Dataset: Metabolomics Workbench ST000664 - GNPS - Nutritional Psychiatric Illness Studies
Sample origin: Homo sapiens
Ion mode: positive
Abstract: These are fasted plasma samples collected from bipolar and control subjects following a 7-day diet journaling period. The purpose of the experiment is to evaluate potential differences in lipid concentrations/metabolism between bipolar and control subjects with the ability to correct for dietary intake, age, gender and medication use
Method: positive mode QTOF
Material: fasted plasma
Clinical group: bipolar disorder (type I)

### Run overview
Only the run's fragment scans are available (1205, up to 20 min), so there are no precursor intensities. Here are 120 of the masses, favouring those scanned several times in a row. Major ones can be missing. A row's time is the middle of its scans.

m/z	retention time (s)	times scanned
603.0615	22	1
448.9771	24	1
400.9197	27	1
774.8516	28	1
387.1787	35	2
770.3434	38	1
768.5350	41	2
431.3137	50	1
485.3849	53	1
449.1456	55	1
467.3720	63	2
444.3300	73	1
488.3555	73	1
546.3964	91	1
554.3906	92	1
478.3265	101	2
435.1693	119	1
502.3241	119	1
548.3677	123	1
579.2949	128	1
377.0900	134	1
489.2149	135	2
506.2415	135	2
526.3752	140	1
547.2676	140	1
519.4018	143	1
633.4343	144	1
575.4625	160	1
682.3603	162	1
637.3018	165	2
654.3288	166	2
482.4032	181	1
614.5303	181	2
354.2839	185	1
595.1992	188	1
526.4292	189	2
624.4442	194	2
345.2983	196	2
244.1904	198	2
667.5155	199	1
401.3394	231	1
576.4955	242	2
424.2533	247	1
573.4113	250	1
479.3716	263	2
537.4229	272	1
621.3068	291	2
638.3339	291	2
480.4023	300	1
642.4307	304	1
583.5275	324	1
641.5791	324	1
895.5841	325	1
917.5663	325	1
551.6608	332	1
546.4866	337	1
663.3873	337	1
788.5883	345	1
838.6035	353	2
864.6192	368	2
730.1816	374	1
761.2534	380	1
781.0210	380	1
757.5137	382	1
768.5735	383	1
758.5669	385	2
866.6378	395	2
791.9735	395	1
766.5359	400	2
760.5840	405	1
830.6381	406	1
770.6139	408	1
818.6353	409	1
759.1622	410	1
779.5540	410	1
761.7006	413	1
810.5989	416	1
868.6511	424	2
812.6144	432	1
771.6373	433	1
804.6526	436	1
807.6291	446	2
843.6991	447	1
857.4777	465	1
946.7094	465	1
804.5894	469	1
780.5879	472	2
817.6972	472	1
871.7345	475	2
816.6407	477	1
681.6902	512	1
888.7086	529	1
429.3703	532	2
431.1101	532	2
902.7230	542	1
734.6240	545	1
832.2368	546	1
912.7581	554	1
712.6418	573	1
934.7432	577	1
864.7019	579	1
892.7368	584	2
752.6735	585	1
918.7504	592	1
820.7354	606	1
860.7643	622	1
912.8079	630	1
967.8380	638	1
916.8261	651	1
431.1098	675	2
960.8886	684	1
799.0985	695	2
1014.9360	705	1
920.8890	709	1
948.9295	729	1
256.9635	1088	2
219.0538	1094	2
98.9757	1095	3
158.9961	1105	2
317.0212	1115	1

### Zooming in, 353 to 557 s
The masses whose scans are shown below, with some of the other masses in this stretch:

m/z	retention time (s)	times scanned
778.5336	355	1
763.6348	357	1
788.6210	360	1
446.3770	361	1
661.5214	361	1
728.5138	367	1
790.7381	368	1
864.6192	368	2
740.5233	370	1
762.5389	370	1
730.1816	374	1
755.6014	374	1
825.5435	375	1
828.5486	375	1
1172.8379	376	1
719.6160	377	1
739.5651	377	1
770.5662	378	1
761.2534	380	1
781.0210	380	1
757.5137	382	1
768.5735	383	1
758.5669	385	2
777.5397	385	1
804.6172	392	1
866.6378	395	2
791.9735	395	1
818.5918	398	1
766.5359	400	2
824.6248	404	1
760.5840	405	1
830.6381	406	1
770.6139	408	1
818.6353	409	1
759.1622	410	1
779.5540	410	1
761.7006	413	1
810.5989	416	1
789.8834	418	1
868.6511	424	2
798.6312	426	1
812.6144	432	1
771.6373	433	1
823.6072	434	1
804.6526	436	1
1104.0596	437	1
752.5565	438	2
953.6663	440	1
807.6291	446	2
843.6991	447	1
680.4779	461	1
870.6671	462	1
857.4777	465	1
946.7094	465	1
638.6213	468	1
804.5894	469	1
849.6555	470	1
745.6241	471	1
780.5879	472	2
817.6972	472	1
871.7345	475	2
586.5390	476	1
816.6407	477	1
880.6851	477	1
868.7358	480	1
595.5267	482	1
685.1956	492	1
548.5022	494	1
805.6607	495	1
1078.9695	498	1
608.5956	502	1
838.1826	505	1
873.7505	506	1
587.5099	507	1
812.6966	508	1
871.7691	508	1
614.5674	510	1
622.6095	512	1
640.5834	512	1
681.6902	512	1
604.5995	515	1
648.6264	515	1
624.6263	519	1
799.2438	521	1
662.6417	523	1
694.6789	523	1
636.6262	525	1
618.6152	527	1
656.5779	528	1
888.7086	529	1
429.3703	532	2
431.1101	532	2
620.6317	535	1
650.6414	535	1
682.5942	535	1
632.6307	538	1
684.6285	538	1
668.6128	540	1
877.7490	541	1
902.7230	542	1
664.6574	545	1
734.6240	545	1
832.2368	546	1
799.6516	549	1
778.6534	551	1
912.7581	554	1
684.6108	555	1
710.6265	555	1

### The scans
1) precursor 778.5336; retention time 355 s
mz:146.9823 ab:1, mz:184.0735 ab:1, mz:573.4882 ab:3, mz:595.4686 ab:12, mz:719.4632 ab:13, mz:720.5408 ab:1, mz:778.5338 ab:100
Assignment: Best ion formula, uncertain: C42H78NNaO8P+. Class: Glycerophospholipids.
Peak assignments:
m/z 146.9823 C2H5NaO4P+
m/z 719.4632 C39H69NaO8P+ (loss of C3H9N)
m/z 778.5338 C42H78NNaO8P+ precursor

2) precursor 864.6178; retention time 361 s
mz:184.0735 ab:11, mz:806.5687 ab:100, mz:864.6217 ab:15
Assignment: Best ion formula, uncertain: C46H88NO13+. What was isolated is the M+2 isotope of that ion.

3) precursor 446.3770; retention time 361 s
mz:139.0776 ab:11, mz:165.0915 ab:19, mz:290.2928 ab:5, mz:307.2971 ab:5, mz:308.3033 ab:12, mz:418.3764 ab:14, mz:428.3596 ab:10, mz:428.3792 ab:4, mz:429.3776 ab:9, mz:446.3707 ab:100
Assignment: No formula scored well. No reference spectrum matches.

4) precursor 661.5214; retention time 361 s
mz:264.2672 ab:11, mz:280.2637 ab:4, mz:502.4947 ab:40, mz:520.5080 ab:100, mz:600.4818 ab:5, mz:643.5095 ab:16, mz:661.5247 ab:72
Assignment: [M+H]+ of PE-Cer 34:1;O2, C36H73N2O6P.
Peak assignments:
m/z 264.2672 C18H34N+
m/z 280.2637 C18H34NO+
m/z 520.5080 C34H66NO2+
m/z 661.5247 C36H74N2O6P+ precursor

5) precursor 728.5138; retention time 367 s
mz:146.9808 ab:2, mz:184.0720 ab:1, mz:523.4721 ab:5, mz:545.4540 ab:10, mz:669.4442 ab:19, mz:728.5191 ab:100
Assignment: Ion C38H76NNaO8P+, likely [M+Na]+ of C38H76NO8P; structure open. Class: Glycerophospholipids.
Peak assignments:
m/z 669.4442 C35H67NaO8P+ (loss of C3H9N)
m/z 728.5191 C38H76NNaO8P+ precursor

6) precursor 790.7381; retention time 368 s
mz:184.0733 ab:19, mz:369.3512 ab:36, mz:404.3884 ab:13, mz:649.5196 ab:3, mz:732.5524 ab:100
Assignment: Best ion formula, uncertain: C54H96NO2+. Some main peaks are unassigned, so the spectrum may be mixed.

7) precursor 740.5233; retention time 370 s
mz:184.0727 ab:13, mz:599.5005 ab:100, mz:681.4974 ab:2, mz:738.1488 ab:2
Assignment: Composition C41H75NO8P+; not identified further. Class: Glycerophospholipids.
Peak assignments:
m/z 184.0727 C5H15NO4P+
m/z 599.5005 C39H67O4+

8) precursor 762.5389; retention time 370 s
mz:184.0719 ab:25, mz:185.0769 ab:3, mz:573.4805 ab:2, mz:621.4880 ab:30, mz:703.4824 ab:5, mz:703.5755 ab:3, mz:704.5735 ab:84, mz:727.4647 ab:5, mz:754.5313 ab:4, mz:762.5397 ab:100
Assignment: Best ion formula, uncertain: C42H78NNaO7P+. This ion alone may not settle the call.

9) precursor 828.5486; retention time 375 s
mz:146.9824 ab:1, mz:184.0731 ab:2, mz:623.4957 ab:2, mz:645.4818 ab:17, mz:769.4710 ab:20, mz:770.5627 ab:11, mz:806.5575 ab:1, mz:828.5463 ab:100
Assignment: Composition C46H80NNaO8P+; not identified further. Class: Glycerophospholipids.

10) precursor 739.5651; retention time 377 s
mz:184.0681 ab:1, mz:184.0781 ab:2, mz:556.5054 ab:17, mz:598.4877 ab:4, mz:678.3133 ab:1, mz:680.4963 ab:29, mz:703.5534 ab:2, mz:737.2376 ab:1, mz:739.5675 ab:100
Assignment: Probably SM 35:1;O2, C40H81N2O6P, as [M+Na]+.
Peak assignments:
m/z 556.5054 C35H67NNaO2+
m/z 680.4963 C37H72NNaO6P+ (loss of C3H9N)
m/z 739.5675 C40H81N2NaO6P+ precursor

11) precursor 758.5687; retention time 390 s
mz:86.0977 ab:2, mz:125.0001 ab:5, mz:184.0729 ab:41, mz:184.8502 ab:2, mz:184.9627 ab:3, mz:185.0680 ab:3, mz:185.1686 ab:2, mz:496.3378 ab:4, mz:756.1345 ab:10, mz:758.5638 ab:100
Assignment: Fragments are those of a phosphatidylcholine. Mass fits PC 34:2, C42H80NO8P, as [M+H]+.
Peak assignments:
m/z 125.0001 C2H6O4P+
m/z 184.0729 C5H15NO4P+
m/z 496.3378 C24H51NO7P+
m/z 758.5638 C42H81NO8P+ precursor

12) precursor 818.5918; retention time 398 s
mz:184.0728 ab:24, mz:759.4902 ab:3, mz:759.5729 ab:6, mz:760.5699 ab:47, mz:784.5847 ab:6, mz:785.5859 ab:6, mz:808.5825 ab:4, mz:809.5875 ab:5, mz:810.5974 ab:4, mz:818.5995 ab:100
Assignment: Best ion formula, uncertain: C48H83NO7P+. What was isolated is the M+2 isotope of that ion.

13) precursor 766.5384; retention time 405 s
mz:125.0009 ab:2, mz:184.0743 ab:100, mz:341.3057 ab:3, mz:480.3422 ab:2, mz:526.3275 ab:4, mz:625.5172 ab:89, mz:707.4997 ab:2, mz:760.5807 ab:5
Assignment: Composition C43H77NO8P+; not identified further. Class: Glycerophospholipids.
Peak assignments:
m/z 184.0743 C5H15NO4P+

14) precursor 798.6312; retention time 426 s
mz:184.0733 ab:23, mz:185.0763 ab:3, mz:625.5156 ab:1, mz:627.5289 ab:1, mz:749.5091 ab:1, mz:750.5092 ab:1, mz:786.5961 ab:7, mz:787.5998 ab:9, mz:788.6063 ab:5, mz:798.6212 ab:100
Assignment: Level 3: PC O-38:3 | C46H88NO7P | [M+H]+.
Peak assignments:
m/z 184.0733 C5H15NO4P+

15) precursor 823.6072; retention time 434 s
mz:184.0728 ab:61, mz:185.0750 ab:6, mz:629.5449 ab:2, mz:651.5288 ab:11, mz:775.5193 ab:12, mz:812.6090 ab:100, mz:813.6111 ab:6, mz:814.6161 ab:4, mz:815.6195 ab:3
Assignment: Best ion formula, uncertain: C45H89KN2O6P+. This ion alone may not settle the call.

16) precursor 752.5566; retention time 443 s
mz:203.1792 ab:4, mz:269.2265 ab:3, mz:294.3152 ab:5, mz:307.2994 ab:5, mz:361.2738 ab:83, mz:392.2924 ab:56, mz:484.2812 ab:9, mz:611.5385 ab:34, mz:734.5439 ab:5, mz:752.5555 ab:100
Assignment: [M+H]+ of PE O-38:5, C43H78NO7P.
Peak assignments:
m/z 203.1792 C15H23+
m/z 294.3152 C20H40N+
m/z 307.2994 C21H39O+
m/z 361.2738 C23H37O3+
m/z 392.2924 C20H43NO4P+
m/z 484.2812 C25H43NO6P+
m/z 611.5385 C41H71O3+
m/z 752.5555 C43H79NO7P+ precursor

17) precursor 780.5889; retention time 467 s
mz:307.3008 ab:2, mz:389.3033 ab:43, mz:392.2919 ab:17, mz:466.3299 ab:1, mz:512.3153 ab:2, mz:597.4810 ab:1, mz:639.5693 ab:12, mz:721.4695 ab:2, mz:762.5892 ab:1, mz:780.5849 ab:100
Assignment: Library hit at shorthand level: PE O-40:5 | C45H82NO7P | [M+H]+. Only the total of carbons and double bonds is known. (ether phosphatidylethanolamine).
Peak assignments:
m/z 307.3008 C21H39O+
m/z 389.3033 C25H41O3+
m/z 392.2919 C20H43NO4P+
m/z 639.5693 C43H75O3+
m/z 780.5849 C45H83NO7P+ precursor

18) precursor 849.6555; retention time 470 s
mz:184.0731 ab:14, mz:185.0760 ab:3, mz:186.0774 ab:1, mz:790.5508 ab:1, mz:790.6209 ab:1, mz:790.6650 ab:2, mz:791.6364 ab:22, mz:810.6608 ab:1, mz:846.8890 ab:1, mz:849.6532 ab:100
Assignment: Probably PC O-42:6, C50H90NO7P, as [M+H]+. What was isolated is the M+1 isotope of that ion.

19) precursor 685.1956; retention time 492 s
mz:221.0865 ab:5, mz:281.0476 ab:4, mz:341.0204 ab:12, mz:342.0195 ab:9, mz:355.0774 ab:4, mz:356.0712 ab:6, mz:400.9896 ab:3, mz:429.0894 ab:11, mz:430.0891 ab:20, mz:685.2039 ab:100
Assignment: Reads as siloxane background ion.

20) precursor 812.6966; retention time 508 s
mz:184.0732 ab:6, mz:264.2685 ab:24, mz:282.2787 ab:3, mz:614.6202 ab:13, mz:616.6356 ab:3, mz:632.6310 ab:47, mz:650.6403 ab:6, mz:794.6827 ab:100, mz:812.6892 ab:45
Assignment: Ion C48H94NO8+, likely [M+H]+ of C48H93NO8; structure open. Class: Sphingolipids.
Peak assignments:
m/z 264.2685 C18H34N+
m/z 614.6202 C42H80NO+
m/z 632.6310 C42H82NO2+
m/z 794.6827 C48H92NO7+ (loss of H2O)
m/z 812.6892 C48H94NO8+ precursor

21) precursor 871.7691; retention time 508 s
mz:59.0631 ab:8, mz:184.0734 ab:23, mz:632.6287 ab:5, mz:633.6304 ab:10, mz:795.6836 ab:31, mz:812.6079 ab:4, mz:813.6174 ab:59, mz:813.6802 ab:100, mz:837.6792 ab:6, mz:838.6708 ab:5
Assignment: Best ion formula, uncertain: C51H103N2O8+.

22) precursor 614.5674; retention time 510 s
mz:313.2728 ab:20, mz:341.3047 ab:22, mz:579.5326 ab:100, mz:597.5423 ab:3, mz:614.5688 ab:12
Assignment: Fragments are those of a diacylglycerol. Mass fits DG 16:0_18:0, C37H72O5, as [M+NH4]+. The spectrum gives chain length, not branching or attachment site.
Peak assignments:
m/z 313.2728 C19H37O3+
m/z 341.3047 C21H41O3+
m/z 579.5326 C37H71O4+ (loss of H2O + NH3)
m/z 614.5688 C37H76NO5+ precursor

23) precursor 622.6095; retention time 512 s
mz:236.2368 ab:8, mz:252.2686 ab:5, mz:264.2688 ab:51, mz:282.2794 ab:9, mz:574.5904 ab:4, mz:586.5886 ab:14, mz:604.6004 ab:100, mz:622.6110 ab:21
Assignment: Fragments are those of a ceramide. Mass fits Cer 18:1;O2/22:0, C40H79NO3, as [M+H]+.
Peak assignments:
m/z 236.2368 C16H30N+
m/z 252.2686 C17H34N+
m/z 264.2688 C18H34N+
m/z 282.2794 C18H36NO+
m/z 604.6004 C40H78NO2+ (loss of H2O)
m/z 622.6110 C40H80NO3+ precursor

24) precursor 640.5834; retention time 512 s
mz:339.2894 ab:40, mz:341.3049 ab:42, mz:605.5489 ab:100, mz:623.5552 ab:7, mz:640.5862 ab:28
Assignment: diacylglycerol; DG 18:0_18:1; C39H74O5; [M+NH4]+.
Peak assignments:
m/z 339.2894 C21H39O3+
m/z 341.3049 C21H41O3+
m/z 605.5489 C39H73O4+ (loss of H2O + NH3)
m/z 640.5862 C39H78NO5+ precursor

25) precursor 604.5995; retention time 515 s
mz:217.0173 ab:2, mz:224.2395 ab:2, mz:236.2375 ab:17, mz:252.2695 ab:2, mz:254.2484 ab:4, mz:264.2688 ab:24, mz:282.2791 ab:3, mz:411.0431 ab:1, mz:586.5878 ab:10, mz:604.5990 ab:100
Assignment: Appears at about the same time as scan 23, and together they fit one molecule, C40H79NO3, as [M+H]+ there and [M+H-H2O]+ here. The ion is then C40H78NO2+.
Peak assignments:
m/z 236.2375 C16H30N+
m/z 252.2695 C17H34N+
m/z 254.2484 C16H32NO+
m/z 264.2688 C18H34N+
m/z 282.2791 C18H36NO+
m/z 604.5990 C40H78NO2+ precursor

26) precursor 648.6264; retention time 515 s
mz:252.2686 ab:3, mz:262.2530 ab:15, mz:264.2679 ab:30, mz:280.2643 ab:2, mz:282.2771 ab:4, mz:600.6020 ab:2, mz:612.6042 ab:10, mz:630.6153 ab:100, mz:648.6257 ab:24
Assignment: Ion C42H82NO3+, likely [M+H]+ of C42H81NO3; structure open. Class: Sphingolipids.
Peak assignments:
m/z 262.2530 C18H32N+
m/z 264.2679 C18H34N+
m/z 630.6153 C42H80NO2+ (loss of H2O)
m/z 648.6257 C42H82NO3+ precursor

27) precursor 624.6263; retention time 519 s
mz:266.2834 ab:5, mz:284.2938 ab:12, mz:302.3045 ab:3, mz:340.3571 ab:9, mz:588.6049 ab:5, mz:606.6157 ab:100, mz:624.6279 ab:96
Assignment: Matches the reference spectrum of Cer 40:0;O2: C40H81NO3, ion [M+H]+. (ceramide).
Peak assignments:
m/z 266.2834 C18H36N+
m/z 284.2938 C18H38NO+
m/z 302.3045 C18H40NO2+
m/z 340.3571 C22H46NO+
m/z 588.6049 C40H78NO+ (loss of 2 H2O)
m/z 606.6157 C40H80NO2+ (loss of H2O)
m/z 624.6279 C40H82NO3+ precursor

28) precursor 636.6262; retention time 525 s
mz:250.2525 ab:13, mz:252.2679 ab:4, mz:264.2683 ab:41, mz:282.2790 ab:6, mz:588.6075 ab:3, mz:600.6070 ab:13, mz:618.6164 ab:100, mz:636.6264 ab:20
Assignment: Level 3: Cer 41:1;O2 | C41H81NO3 | [M+H]+.
Peak assignments:
m/z 250.2525 C17H32N+
m/z 264.2683 C18H34N+
m/z 282.2790 C18H36NO+
m/z 600.6070 C41H78NO+ (loss of 2 H2O)
m/z 618.6164 C41H80NO2+ (loss of H2O)
m/z 636.6264 C41H82NO3+ precursor

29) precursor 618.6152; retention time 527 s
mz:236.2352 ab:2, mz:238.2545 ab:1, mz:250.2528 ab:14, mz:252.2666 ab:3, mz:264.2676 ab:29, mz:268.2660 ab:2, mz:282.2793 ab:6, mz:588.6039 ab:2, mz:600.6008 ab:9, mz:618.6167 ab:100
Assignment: Comes out with scan 28, and together they fit one molecule, C41H81NO3, as [M+H]+ there and [M+H-H2O]+ here. So this ion is probably C41H80NO2+.
Peak assignments:
m/z 238.2545 C16H32N+
m/z 250.2528 C17H32N+
m/z 264.2676 C18H34N+
m/z 282.2793 C18H36NO+
m/z 618.6167 C41H80NO2+ precursor

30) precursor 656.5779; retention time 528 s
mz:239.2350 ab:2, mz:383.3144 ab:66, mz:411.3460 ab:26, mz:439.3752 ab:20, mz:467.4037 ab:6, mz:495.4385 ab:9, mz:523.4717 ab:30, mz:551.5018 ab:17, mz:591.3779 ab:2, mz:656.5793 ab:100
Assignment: Level 3: TG 36:0 | C39H74O6 | [M+NH4]+.
Peak assignments:
m/z 383.3144 C23H43O4+
m/z 411.3460 C25H47O4+
m/z 495.4385 C31H59O4+
m/z 523.4717 C33H63O4+
m/z 551.5018 C35H67O4+
m/z 656.5793 C39H78NO6+ precursor

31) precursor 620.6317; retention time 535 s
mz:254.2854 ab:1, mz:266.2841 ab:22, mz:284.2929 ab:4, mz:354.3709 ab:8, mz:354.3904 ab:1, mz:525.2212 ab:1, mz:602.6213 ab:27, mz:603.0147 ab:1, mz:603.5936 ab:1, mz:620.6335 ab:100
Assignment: Composition C41H82NO2+; not identified further. Class: Sphingolipids.
Possible structures for C41H81NO2 [M+H]+ (probability):
CCCCCCCCCCCCCC=CC(O)C(C)NC(=O)CCCCCCCCCCCCCCCCCCCCCC (in silico) 21%
none of these 79%
Peak assignments:
m/z 266.2841 C18H36N+
m/z 602.6213 C41H80NO+ (loss of H2O)
m/z 620.6335 C41H82NO2+ precursor

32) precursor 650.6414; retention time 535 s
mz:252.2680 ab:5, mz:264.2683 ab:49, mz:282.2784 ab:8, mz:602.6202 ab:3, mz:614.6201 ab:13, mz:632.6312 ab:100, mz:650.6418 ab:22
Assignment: Lipid: Cer 18:1;O2/24:0 (C42H83NO3, [M+H]+). Double-bond positions are not determined.
Peak assignments:
m/z 252.2680 C17H34N+
m/z 264.2683 C18H34N+
m/z 282.2784 C18H36NO+
m/z 614.6201 C42H80NO+ (loss of 2 H2O)
m/z 632.6312 C42H82NO2+ (loss of H2O)
m/z 650.6418 C42H84NO3+ precursor

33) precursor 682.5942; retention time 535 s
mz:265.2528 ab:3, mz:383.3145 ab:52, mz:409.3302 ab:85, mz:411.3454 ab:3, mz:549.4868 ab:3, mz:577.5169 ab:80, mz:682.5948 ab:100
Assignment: Lipid: TG 38:1 (C41H76O6, [M+NH4]+). Sum composition; the individual chains are not resolved.
Peak assignments:
m/z 383.3145 C23H43O4+
m/z 409.3302 C25H45O4+
m/z 577.5169 C37H69O4+
m/z 682.5948 C41H80NO6+ precursor

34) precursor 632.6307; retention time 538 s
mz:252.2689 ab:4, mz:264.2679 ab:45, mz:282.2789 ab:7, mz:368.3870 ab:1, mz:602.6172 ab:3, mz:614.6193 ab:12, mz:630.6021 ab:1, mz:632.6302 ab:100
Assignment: Elutes with scan 32, and together they fit one molecule, C42H83NO3, as [M+H]+ there and [M+H-H2O]+ here. So this ion is probably C42H82NO2+.
Peak assignments:
m/z 252.2689 C17H34N+
m/z 264.2679 C18H34N+
m/z 282.2789 C18H36NO+
m/z 632.6302 C42H82NO2+ precursor

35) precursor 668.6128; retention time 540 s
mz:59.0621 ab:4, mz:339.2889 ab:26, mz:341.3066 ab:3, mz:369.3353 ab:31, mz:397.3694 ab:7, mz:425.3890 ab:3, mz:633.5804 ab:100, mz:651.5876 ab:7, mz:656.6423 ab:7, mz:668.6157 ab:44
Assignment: DG 18:1_20:0, C41H78O5, [M+NH4]+; diacylglycerol by its class-specific fragments. Chain lengths come from the fragments; sn-positions and double-bond positions are open.
Peak assignments:
m/z 339.2889 C21H39O3+
m/z 369.3353 C23H45O3+
m/z 397.3694 C25H49O3+
m/z 633.5804 C41H77O4+ (loss of H2O + NH3)
m/z 668.6157 C41H82NO5+ precursor

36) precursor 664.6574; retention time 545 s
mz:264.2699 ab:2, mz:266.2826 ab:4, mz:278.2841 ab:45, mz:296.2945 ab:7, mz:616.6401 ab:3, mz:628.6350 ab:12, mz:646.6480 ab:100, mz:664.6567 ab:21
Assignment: Ion C43H86NO3+, likely [M+H]+ of C43H85NO3; structure open. Class: Sphingolipids.
Peak assignments:
m/z 278.2841 C19H36N+
m/z 296.2945 C19H38NO+
m/z 646.6480 C43H84NO2+ (loss of H2O)
m/z 664.6567 C43H86NO3+ precursor

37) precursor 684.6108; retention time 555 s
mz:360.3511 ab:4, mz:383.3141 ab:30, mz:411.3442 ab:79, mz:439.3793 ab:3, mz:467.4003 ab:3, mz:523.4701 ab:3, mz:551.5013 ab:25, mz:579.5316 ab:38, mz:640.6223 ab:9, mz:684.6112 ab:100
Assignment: Level 3: TG 38:0 | C41H78O6 | [M+NH4]+.
Peak assignments:
m/z 383.3141 C23H43O4+
m/z 439.3793 C27H51O4+
m/z 551.5013 C35H67O4+
m/z 579.5316 C37H71O4+
m/z 640.6223 C40H82NO4+ (loss of CO2)
m/z 684.6112 C41H82NO6+ precursor

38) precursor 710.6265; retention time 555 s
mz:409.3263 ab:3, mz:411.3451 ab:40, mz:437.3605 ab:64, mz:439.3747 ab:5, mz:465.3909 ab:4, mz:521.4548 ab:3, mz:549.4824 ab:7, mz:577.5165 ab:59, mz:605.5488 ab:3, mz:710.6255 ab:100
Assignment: Level 3: TG 40:1 | C43H80O6 | [M+NH4]+. Sum composition; the individual chains are not resolved.
Peak assignments:
m/z 411.3451 C25H47O4+
m/z 437.3605 C27H49O4+
m/z 521.4548 C33H61O4+
m/z 577.5165 C37H69O4+
m/z 605.5488 C39H73O4+
m/z 710.6255 C43H84NO6+ precursor

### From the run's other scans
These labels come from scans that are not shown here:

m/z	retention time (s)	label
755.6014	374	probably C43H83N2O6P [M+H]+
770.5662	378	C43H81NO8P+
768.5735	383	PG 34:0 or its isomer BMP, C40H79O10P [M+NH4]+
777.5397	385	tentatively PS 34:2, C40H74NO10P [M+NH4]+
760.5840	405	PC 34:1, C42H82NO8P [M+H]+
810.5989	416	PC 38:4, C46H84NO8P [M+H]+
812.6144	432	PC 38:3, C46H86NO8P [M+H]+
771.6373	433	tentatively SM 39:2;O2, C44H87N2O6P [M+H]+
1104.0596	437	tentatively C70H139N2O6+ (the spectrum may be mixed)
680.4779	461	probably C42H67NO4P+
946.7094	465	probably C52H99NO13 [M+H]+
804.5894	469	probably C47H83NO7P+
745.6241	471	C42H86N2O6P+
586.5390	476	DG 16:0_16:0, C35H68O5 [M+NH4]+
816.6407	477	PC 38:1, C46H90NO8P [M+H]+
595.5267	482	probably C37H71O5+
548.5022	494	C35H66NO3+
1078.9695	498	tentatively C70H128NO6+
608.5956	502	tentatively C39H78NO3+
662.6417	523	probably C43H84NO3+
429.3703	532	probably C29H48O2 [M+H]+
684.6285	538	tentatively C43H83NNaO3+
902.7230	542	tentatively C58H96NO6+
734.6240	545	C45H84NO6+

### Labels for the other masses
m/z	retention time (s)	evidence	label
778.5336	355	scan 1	tentatively C42H78NNaO8P+
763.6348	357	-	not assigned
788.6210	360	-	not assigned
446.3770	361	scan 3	not assigned
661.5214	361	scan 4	PE-Cer 34:1;O2, C36H73N2O6P [M+H]+
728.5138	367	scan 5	probably C38H76NO8P [M+Na]+
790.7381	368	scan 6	tentatively C54H96NO2+ (the spectrum may be mixed)
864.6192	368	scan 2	perhaps an isotope peak of C46H88NO13+
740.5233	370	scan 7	C41H75NO8P+
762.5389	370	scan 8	tentatively C42H78NNaO7P+
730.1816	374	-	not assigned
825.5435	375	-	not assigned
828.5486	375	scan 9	C46H80NNaO8P+
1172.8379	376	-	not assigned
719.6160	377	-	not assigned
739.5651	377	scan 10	likely SM 35:1;O2, C40H81N2O6P [M+Na]+
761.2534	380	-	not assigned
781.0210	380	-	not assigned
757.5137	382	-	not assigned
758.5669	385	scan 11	PC 34:2, C42H80NO8P [M+H]+
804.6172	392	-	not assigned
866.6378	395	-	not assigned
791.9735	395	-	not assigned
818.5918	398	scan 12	perhaps an isotope peak of C48H83NO7P+
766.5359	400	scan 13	C43H77NO8P+
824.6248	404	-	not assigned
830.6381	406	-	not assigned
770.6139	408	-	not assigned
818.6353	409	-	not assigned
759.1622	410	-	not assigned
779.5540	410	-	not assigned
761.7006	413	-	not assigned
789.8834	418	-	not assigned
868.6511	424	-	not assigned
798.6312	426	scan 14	PC O-38:3, C46H88NO7P [M+H]+
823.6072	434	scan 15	tentatively C45H89KN2O6P+
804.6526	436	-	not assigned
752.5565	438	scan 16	PE O-38:5, C43H78NO7P [M+H]+
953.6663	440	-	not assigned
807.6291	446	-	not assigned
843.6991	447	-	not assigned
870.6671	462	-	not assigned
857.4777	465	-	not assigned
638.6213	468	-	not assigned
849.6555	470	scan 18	perhaps an isotope peak of C50H91NO7P+
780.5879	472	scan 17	putatively PE O-40:5, C45H82NO7P [M+H]+
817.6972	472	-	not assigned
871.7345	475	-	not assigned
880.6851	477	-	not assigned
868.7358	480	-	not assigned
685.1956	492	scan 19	probably a siloxane background ion
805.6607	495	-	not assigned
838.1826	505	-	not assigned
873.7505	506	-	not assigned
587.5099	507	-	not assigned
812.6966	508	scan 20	probably C48H93NO8 [M+H]+
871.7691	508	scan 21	tentatively C51H103N2O8+
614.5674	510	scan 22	DG 16:0_18:0, C37H72O5 [M+NH4]+
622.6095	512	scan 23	Cer 18:1;O2/22:0, C40H79NO3 [M+H]+
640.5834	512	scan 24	DG 18:0_18:1, C39H74O5 [M+NH4]+
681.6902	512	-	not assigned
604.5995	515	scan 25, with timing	probably [M+H-H2O]+ of the molecule that gives 622.6095 (Cer 18:1;O2/22:0)
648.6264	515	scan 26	probably C42H81NO3 [M+H]+
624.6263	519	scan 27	putatively Cer 40:0;O2, C40H81NO3 [M+H]+
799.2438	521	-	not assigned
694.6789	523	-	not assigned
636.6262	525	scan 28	Cer 41:1;O2, C41H81NO3 [M+H]+
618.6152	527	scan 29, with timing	probably [M+H-H2O]+ of the molecule that gives 636.6262 (Cer 41:1;O2)
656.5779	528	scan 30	TG 36:0, C39H74O6 [M+NH4]+
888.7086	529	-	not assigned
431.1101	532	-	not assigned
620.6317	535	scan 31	C41H82NO2+
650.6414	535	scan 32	Cer 18:1;O2/24:0, C42H83NO3 [M+H]+
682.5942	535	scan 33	TG 38:1, C41H76O6 [M+NH4]+
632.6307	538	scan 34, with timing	probably [M+H-H2O]+ of the molecule that gives 650.6414 (Cer 18:1;O2/24:0)
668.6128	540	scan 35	DG 18:1_20:0, C41H78O5 [M+NH4]+
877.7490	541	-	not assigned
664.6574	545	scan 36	probably C43H85NO3 [M+H]+
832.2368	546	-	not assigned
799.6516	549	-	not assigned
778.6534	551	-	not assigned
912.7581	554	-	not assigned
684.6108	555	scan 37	TG 38:0, C41H78O6 [M+NH4]+
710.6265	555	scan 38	TG 40:1, C43H80O6 [M+NH4]+

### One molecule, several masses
- At 512 s, 2 masses probably come from one molecule, Cer 18:1;O2/22:0 (C40H79NO3): 622.6095 [M+H]+ and 604.5995 [M+H-H2O]+.
- At 525 s, 2 masses probably come from one molecule, Cer 41:1;O2 (C41H81NO3): 636.6262 [M+H]+ and 618.6152 [M+H-H2O]+.
- At 535 s, 2 masses probably come from one molecule, Cer 18:1;O2/24:0 (C42H83NO3): 650.6414 [M+H]+ and 632.6307 [M+H-H2O]+.